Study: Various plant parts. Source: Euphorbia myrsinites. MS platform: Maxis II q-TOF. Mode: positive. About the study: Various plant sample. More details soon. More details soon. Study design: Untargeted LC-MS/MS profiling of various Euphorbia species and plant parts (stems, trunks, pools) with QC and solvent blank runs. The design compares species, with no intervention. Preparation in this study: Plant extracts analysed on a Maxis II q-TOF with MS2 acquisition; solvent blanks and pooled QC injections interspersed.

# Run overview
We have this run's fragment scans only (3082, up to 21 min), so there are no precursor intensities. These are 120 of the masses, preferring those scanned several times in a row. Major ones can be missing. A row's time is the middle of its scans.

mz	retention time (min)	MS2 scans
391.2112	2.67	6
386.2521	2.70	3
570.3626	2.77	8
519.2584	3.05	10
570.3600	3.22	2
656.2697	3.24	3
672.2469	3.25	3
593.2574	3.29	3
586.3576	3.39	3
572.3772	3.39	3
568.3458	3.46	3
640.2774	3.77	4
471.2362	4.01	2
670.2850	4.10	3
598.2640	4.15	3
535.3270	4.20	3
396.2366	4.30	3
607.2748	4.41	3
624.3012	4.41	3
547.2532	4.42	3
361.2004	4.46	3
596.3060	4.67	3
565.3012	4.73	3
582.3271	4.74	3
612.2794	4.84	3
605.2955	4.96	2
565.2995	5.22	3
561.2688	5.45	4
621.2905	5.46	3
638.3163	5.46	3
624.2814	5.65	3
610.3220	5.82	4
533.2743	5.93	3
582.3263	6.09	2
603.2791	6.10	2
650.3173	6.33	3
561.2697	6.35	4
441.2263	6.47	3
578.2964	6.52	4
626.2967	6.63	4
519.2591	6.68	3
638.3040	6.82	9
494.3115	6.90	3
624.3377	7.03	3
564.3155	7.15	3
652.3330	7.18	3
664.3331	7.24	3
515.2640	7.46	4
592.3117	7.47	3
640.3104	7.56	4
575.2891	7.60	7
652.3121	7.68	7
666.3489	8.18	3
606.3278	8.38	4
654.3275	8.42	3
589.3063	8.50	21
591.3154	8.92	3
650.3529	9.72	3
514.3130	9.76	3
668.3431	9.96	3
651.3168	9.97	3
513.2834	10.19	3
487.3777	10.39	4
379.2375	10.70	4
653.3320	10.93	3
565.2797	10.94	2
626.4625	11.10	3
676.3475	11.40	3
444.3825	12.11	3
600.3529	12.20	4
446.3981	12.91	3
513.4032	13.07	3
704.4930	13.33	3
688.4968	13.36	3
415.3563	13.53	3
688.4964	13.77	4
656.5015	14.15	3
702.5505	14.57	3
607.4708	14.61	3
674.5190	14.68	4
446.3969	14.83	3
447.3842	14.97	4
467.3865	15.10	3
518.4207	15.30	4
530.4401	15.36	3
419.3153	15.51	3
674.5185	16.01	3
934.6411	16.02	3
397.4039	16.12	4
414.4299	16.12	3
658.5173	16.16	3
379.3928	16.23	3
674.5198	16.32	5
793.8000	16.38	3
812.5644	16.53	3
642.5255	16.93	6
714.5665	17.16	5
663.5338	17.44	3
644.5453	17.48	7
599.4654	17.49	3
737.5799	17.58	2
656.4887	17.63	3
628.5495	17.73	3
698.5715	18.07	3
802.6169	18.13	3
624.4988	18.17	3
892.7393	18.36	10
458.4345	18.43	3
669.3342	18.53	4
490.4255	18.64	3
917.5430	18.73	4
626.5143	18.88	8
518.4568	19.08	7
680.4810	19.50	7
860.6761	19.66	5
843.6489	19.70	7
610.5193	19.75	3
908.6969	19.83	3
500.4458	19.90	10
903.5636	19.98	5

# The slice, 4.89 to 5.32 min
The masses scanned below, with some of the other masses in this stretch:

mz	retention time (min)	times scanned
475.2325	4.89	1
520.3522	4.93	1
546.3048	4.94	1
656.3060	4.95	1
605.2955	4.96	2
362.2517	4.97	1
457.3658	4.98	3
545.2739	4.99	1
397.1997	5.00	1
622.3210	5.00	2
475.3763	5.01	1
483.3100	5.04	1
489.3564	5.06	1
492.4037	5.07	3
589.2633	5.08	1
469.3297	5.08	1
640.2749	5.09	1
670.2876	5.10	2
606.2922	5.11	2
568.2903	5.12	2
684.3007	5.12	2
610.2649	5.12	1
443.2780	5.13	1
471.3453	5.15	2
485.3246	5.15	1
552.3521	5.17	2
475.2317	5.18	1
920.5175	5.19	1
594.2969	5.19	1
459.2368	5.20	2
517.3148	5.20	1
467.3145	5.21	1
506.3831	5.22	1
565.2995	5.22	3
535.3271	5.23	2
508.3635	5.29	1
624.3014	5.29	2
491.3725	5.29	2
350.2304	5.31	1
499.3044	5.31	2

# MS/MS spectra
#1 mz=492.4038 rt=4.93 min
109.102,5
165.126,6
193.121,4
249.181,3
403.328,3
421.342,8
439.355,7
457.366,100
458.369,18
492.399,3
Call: Likely formula C30H50O4 ([M+NH4]+, ion C30H54NO4+). (p = 0.86).
Possible structures for C30H50O4 [M+NH4]+ (probability):
- eichlerianic acid, C=C(C)C1CCC2(C)C(CCC3C(C4(C)CCC(C(C)(C)O)O4)CCC32C)C1(C)CCC(=O)O, p=0.05
- Bryodulcosigenin, CC(CCC(O)C(C)(C)O)C1CCC2(C)C3CC=C4C(CCC(O)C4(C)C)C3(C)C(=O)CC12C, p=0.04
- Soyasapogenol A, CC1(C)CC2C3=CCC4C5(C)CCC(O)C(C)(CO)C5CCC4(C)C3(C)CCC2(C)C(O)C1O, p=0.04
- something else, p=0.87
Fragment ions:
- 165.126: C11H17O+
- 193.121: C12H17O2+
- 421.342: C30H45O+
- 439.355: C30H47O2+
- 457.366: C30H49O3+
- 492.399: precursor

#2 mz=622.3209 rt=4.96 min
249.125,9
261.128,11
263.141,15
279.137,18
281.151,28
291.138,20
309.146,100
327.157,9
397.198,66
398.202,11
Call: Likely formula C32H44O11 ([M+NH4]+, ion C32H48NO11+). (p = 0.97).
Fragment ions:
- 249.125: C18H17O+
- 261.128: C19H17O+
- 263.141: C19H19O+
- 279.137: C19H19O2+
- 281.151: C19H21O2+
- 291.138: C20H19O2+
- 309.146: C20H21O3+
- 327.157: C20H23O4+
- 397.198: C24H29O5+

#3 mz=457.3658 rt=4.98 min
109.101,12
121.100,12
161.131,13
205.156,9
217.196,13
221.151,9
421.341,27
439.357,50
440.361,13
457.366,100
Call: Likely formula C30H48O3 ([M+H]+, ion C30H49O3+). (p = 0.86).
Fragment ions:
- 109.101: C8H13+
- 439.357: C30H47O2+
- 457.366: precursor

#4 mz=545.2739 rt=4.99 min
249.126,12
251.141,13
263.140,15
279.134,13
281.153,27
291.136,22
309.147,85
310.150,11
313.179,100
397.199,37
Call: The ion is C30H41O9+. (p = 0.93).
Fragment ions:
- 249.126: C18H17O+
- 251.141: C18H19O+
- 281.153: C19H21O2+
- 291.136: C20H19O2+
- 309.147: C20H21O3+
- 313.179: C20H25O3+
- 397.199: C24H29O5+

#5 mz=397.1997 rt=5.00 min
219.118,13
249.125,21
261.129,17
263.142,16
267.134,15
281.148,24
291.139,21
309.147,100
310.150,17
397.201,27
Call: Tentative composition C24H29O5+. (p = 0.86).
Fragment ions:
- 249.125: C18H17O+
- 263.142: C19H19O+
- 309.147: C20H21O3+
- 397.201: precursor

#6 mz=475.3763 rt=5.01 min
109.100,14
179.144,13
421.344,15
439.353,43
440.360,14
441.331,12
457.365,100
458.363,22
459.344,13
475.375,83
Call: The ion is C30H51O4+. (p = 1.00).
Fragment ions:
- 109.100: C8H13+
- 421.344: C30H45O+
- 439.353: C30H47O2+
- 457.365: C30H49O3+
- 459.344: C29H47O4+
- 475.375: precursor

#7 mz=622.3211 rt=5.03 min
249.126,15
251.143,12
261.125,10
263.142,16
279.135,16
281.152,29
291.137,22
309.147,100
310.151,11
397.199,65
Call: Likely formula C32H44O11 ([M+NH4]+, ion C32H48NO11+). (p = 0.98).
Fragment ions:
- 249.126: C18H17O+
- 251.143: C18H19O+
- 261.125: C19H17O+
- 263.142: C19H19O+
- 279.135: C19H19O2+
- 281.152: C19H21O2+
- 291.137: C20H19O2+
- 309.147: C20H21O3+
- 397.199: C24H29O5+

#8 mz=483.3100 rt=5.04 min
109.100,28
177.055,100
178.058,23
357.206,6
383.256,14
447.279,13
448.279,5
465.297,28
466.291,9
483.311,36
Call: The ion is C30H43O5+. This ion alone may not settle the call. (p = 0.94).
Fragment ions:
- 109.100: C8H13+
- 177.055: C10H9O3+
- 357.206: C22H29O4+
- 383.256: C25H35O3+
- 465.297: C30H41O4+
- 483.311: precursor

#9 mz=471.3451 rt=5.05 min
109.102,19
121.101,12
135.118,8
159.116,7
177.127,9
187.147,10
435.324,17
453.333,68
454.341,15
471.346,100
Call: The ion is C30H47O4+. (p = 1.00).
Fragment ions:
- 159.116: C12H15+
- 177.127: C12H17O+
- 187.147: C14H19+
- 435.324: C30H43O2+
- 453.333: C30H45O3+
- 454.341: C30H46O3+•
- 471.346: precursor

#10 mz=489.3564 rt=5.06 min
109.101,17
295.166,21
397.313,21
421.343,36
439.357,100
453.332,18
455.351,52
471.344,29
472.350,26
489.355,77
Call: The ion is C30H49O5+.

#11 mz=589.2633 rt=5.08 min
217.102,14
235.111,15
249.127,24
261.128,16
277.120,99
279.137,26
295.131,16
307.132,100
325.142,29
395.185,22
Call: The ion is C31H41O11+. (p = 0.94).
Fragment ions:
- 235.111: C17H15O+
- 249.127: C18H17O+
- 261.128: C19H17O+
- 277.120: C19H17O2+
- 279.137: C19H19O2+
- 295.131: C19H19O3+
- 307.132: C20H19O3+
- 325.142: C20H21O4+
- 395.185: C24H27O5+

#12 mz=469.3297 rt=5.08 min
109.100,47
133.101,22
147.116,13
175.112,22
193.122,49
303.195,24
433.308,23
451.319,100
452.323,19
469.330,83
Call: The ion is C30H45O4+. (p = 1.00).
Fragment ions:
- 109.100: C8H13+
- 147.116: C11H15+
- 175.112: C12H15O+
- 193.122: C12H17O2+
- 303.195: C19H27O3+
- 433.308: C30H41O2+
- 451.319: C30H43O3+
- 469.330: precursor

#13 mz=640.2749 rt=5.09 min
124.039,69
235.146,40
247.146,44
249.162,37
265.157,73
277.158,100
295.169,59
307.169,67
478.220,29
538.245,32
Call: Tentative composition C34H42NO11+. (p = 0.82).
Fragment ions:
- 124.039: C6H6NO2+
- 235.146: C18H19+
- 247.146: C19H19+
- 249.162: C19H21+
- 265.157: C19H21O+
- 277.158: C20H21O+
- 295.169: C20H23O2+
- 307.169: C21H23O2+
- 478.220: C28H32NO6+

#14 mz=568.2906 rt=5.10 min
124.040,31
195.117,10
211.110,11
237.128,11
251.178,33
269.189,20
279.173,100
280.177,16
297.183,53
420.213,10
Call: Likely formula C32H41NO8 ([M+H]+, ion C32H42NO8+). (p = 0.84).
Fragment ions:
- 124.040: C6H6NO2+
- 211.110: C15H15O+
- 237.128: C17H17O+
- 251.178: C19H23+
- 269.189: C19H25O+
- 279.173: C20H23O+
- 297.183: C20H25O2+
- 420.213: C26H30NO4+

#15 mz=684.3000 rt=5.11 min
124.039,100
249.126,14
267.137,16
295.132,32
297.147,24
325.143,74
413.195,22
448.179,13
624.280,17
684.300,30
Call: Mass differences fit C2H4O2 to 624.280. Low-mass fragments fit 124.039 C6H6NO2+. Formula: undetermined. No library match.

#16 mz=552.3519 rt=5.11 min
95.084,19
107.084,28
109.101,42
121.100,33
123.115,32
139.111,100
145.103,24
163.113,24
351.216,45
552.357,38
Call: Likely formula C30H46O8 ([M+NH4]+, ion C30H50NO8+). (p = 0.82).
Fragment ions:
- 95.084: C7H11+
- 109.101: C8H13+
- 139.111: C9H15O+
- 351.216: C20H31O5+
- 552.357: precursor

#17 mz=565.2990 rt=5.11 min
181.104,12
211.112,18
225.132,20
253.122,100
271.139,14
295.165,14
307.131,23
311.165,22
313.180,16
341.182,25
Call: Likely formula C30H44O10 ([M+H]+, ion C30H45O10+). A better scan would help confirm this. (p = 0.76).
Fragment ions:
- 225.132: C9H21O6+
- 253.122: C17H17O2+
- 271.139: C10H23O8+
- 307.131: C20H19O3+

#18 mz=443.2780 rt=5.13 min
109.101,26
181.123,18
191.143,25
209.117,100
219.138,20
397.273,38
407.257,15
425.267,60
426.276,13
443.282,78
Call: Mass differences fit H2O to 425.267, 2 H2O to 407.257, CH2O2 to 397.273. Low-mass fragments fit 109.101 C8H13+. Formula: undetermined. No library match.

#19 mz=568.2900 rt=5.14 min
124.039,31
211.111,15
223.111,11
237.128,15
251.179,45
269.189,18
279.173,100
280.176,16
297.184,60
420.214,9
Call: Likely formula C32H41NO8 ([M+H]+, ion C32H42NO8+). (p = 0.84).
Fragment ions:
- 124.039: C6H6NO2+
- 211.111: C15H15O+
- 223.111: C16H15O+
- 237.128: C17H17O+
- 251.179: C19H23+
- 269.189: C19H25O+
- 279.173: C20H23O+
- 297.184: C20H25O2+
- 420.214: C26H30NO4+

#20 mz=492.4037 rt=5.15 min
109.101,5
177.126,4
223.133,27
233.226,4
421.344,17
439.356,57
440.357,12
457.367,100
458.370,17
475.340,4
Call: Likely formula C30H50O4 ([M+NH4]+, ion C30H54NO4+). (p = 0.84).
Possible structures for C30H50O4 [M+NH4]+ (probability):
- eichlerianic acid, C=C(C)C1CCC2(C)C(CCC3C(C4(C)CCC(C(C)(C)O)O4)CCC32C)C1(C)CCC(=O)O, p=0.05
- Bryodulcosigenin, CC(CCC(O)C(C)(C)O)C1CCC2(C)C3CC=C4C(CCC(O)C4(C)C)C3(C)C(=O)CC12C, p=0.04
- Soyasapogenol A, CC1(C)CC2C3=CCC4C5(C)CCC(O)C(C)(CO)C5CCC4(C)C3(C)CCC2(C)C(O)C1O, p=0.04
- something else, p=0.87
Fragment ions:
- 109.101: C8H13+
- 177.126: C12H17O+
- 223.133: C13H19O3+
- 233.226: C17H29+
- 421.344: C30H45O+
- 439.356: C30H47O2+
- 457.367: C30H49O3+

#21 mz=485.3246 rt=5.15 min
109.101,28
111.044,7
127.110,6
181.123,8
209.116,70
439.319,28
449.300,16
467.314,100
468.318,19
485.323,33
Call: The ion is C30H45O5+. (p = 0.94).
Fragment ions:
- 109.101: C8H13+
- 111.044: C6H7O2+
- 209.116: C12H17O3+
- 439.319: C29H43O3+
- 467.314: C30H43O4+
- 485.323: precursor

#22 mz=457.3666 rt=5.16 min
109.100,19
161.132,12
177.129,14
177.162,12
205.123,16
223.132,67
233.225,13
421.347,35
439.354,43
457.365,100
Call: Tentative composition C30H49O3+. A better scan would help confirm this. (p = 0.89).
Fragment ions:
- 109.100: C8H13+
- 177.162: C13H21+
- 223.132: C13H19O3+
- 233.225: C17H29+
- 439.354: C30H47O2+
- 457.365: precursor

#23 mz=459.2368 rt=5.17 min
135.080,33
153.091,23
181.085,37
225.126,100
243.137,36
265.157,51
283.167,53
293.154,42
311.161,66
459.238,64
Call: Tentative composition C26H35O7+. (p = 0.86).
Fragment ions:
- 135.080: C9H11O+
- 153.091: C9H13O2+
- 181.085: C10H13O3+
- 225.126: C16H17O+
- 243.137: C16H19O2+
- 265.157: C19H21O+
- 283.167: C19H23O2+
- 293.154: C20H21O2+
- 311.161: C20H23O3+
- 459.238: precursor

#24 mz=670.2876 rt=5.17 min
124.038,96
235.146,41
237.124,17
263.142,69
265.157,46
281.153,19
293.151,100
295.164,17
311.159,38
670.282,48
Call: Formula: undetermined. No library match.

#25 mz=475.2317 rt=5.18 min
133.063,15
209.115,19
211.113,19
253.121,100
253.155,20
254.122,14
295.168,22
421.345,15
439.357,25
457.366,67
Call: Tentative composition C26H35O8+.

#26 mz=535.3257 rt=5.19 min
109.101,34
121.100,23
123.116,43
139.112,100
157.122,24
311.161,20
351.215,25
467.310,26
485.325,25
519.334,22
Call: Comes out with scan 16, and together they fit one molecule, C30H46O8, as [M+NH4]+ there and [M+H]+ here. The ion is then C30H47O8+.
Fragment ions:
- 109.101: C8H13+
- 123.116: C9H15+
- 139.112: C9H15O+
- 157.122: C9H17O2+
- 351.215: C20H31O5+

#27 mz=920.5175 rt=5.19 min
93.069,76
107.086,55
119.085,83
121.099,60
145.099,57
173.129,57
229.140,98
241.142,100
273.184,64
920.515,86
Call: Tentative composition C45H78NO18+. (p = 0.54).
Fragment ions:
- 93.069: C7H9+
- 107.086: C8H11+
- 119.085: C9H11+
- 241.142: C13H21O4+
- 273.184: C18H25O2+
- 920.515: precursor

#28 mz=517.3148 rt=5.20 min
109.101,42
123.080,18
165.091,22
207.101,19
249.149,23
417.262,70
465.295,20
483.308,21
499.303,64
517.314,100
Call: The ion is C30H45O7+. (p = 1.00).
Fragment ions:
- 109.101: C8H13+
- 123.080: C8H11O+
- 165.091: C10H13O2+
- 207.101: C12H15O3+
- 417.262: C25H37O5+
- 499.303: C30H43O6+
- 517.314: precursor

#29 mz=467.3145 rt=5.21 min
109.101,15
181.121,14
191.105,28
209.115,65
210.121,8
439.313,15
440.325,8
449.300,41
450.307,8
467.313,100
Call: Tentative composition C30H43O4+. (p = 0.57).
Possible structures for C30H42O4 [M+H]+ (probability):
- Ochraceolide C, C=C1C(=O)OC2CC3(C)CCC4(C)C(CCC5C6(C)CCC(=O)C(C)(C)C6C(=O)CC54C)C3C12, p=0.33
- something else, p=0.67
Fragment ions:
- 109.101: C8H13+
- 181.121: C11H17O2+
- 191.105: C12H15O2+
- 209.115: C12H17O3+
- 467.313: precursor

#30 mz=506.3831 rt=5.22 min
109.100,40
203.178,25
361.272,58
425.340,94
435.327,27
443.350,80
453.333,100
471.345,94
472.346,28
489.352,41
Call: Likely formula C30H48O5 ([M+NH4]+, ion C30H52NO5+). (p = 0.79).
Fragment ions:
- 109.100: C8H13+
- 203.178: C15H23+
- 361.272: C23H37O3+
- 425.340: C29H45O2+
- 443.350: C29H47O3+
- 453.333: C30H45O3+
- 471.345: C30H47O4+

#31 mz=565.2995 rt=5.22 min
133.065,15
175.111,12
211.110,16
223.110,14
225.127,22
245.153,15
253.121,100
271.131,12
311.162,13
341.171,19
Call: Likely formula C30H44O10 ([M+H]+, ion C30H45O10+). (p = 0.83).
Fragment ions:
- 133.065: C9H9O+
- 175.111: C12H15O+
- 211.110: C15H15O+
- 223.110: C16H15O+
- 225.127: C16H17O+
- 245.153: C16H21O2+
- 253.121: C17H17O2+
- 271.131: C17H19O3+
- 311.162: C20H23O3+

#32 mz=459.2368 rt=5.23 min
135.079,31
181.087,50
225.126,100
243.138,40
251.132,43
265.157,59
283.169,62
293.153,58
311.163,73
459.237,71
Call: Tentative composition C26H35O7+. (p = 0.86).
Fragment ions:
- 135.079: C9H11O+
- 225.126: C16H17O+
- 243.138: C16H19O2+
- 265.157: C19H21O+
- 283.169: C19H23O2+
- 293.153: C20H21O2+
- 311.163: C20H23O3+
- 459.237: precursor

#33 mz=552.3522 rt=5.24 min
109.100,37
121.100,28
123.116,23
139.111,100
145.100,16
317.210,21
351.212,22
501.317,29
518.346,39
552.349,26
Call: Likely formula C30H46O8 ([M+NH4]+, ion C30H50NO8+). (p = 0.83).
Fragment ions:
- 109.100: C8H13+
- 123.116: C9H15+
- 139.111: C9H15O+
- 145.100: C11H13+
- 317.210: C20H29O3+
- 552.349: precursor

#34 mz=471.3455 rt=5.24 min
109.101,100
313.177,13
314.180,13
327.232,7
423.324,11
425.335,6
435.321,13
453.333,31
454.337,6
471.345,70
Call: The ion is C30H47O4+. (p = 0.99).
Fragment ions:
- 109.101: C8H13+
- 313.177: C20H25O3+
- 327.232: C22H31O2+
- 423.324: C29H43O2+
- 435.321: C30H43O2+
- 453.333: C30H45O3+
- 471.345: precursor

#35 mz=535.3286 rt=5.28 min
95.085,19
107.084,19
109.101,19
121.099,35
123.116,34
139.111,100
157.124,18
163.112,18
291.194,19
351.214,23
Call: Elutes with scan 16, and together they fit one molecule, C30H46O8, as [M+NH4]+ there and [M+H]+ here. Going by this scan only: Low-mass fragments fit 163.112 C11H15O+, 123.116 C9H15+, 109.101 C8H13+, 107.084 C8H11+, 95.085 C7H11+. Formula: undetermined. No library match.

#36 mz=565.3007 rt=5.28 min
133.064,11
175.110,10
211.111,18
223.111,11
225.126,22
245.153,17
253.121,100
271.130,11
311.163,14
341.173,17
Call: Likely formula C30H44O10 ([M+H]+, ion C30H45O10+). (p = 0.83).
Fragment ions:
- 133.064: C9H9O+
- 175.110: C12H15O+
- 211.111: C15H15O+
- 223.111: C16H15O+
- 225.126: C16H17O+
- 245.153: C16H21O2+
- 253.121: C17H17O2+
- 271.130: C17H19O3+
- 311.163: C20H23O3+
- 341.173: C21H25O4+

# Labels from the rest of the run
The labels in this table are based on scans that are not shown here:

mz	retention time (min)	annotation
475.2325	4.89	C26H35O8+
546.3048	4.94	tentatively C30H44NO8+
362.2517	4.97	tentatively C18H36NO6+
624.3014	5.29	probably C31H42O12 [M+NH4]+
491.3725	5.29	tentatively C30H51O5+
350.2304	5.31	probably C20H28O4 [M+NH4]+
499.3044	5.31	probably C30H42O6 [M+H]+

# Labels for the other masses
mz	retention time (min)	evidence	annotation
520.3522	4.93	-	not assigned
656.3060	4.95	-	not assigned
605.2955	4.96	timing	probably [M+H]+ of the molecule that gives 622.3210 (C32H44O11)
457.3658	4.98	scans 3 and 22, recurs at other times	probably C30H48O3 [M+H]+ (perhaps background, or a peak's tail)
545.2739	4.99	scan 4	C30H41O9+
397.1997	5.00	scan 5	tentatively C24H29O5+
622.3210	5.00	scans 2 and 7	probably C32H44O11 [M+NH4]+
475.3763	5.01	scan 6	C30H51O4+
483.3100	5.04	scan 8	probably C30H43O5+
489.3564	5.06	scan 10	probably C30H49O5+
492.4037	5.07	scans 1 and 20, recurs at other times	probably C30H50O4 [M+NH4]+ (perhaps background, or a peak's tail)
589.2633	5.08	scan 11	C31H41O11+
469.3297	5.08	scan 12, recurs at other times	C30H45O4+ (perhaps background, or a peak's tail)
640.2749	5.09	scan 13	tentatively C34H42NO11+
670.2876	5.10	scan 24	not assigned
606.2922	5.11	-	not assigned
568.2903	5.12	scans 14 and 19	probably C32H41NO8 [M+H]+
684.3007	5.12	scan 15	not assigned
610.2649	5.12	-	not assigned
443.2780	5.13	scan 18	not assigned
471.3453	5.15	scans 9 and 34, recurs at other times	C30H47O4+ (perhaps background, or a peak's tail)
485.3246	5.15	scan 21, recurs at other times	C30H45O5+ (perhaps background, or a peak's tail)
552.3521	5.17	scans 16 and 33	probably C30H46O8 [M+NH4]+
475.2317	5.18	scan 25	tentatively C26H35O8+
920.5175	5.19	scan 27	tentatively C45H78NO18+
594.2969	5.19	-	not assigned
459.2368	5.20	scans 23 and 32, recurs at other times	tentatively C26H35O7+ (perhaps background, or a peak's tail)
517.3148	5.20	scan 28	C30H45O7+
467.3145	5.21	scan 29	tentatively C30H43O4+
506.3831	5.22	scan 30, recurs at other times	probably C30H48O5 [M+NH4]+ (perhaps background, or a peak's tail)
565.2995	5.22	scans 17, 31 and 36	probably C30H44O10 [M+H]+
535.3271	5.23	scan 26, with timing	probably [M+H]+ of the molecule that gives 552.3521 (C30H46O8)
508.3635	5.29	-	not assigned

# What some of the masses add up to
- At 5.00 min, 2 masses probably come from one molecule, C32H44O11: 622.3210 [M+NH4]+ and 605.2955 [M+H]+.
- At 5.17 min, 2 masses probably come from one molecule, C30H46O8: 552.3521 [M+NH4]+ and 535.3271 [M+H]+.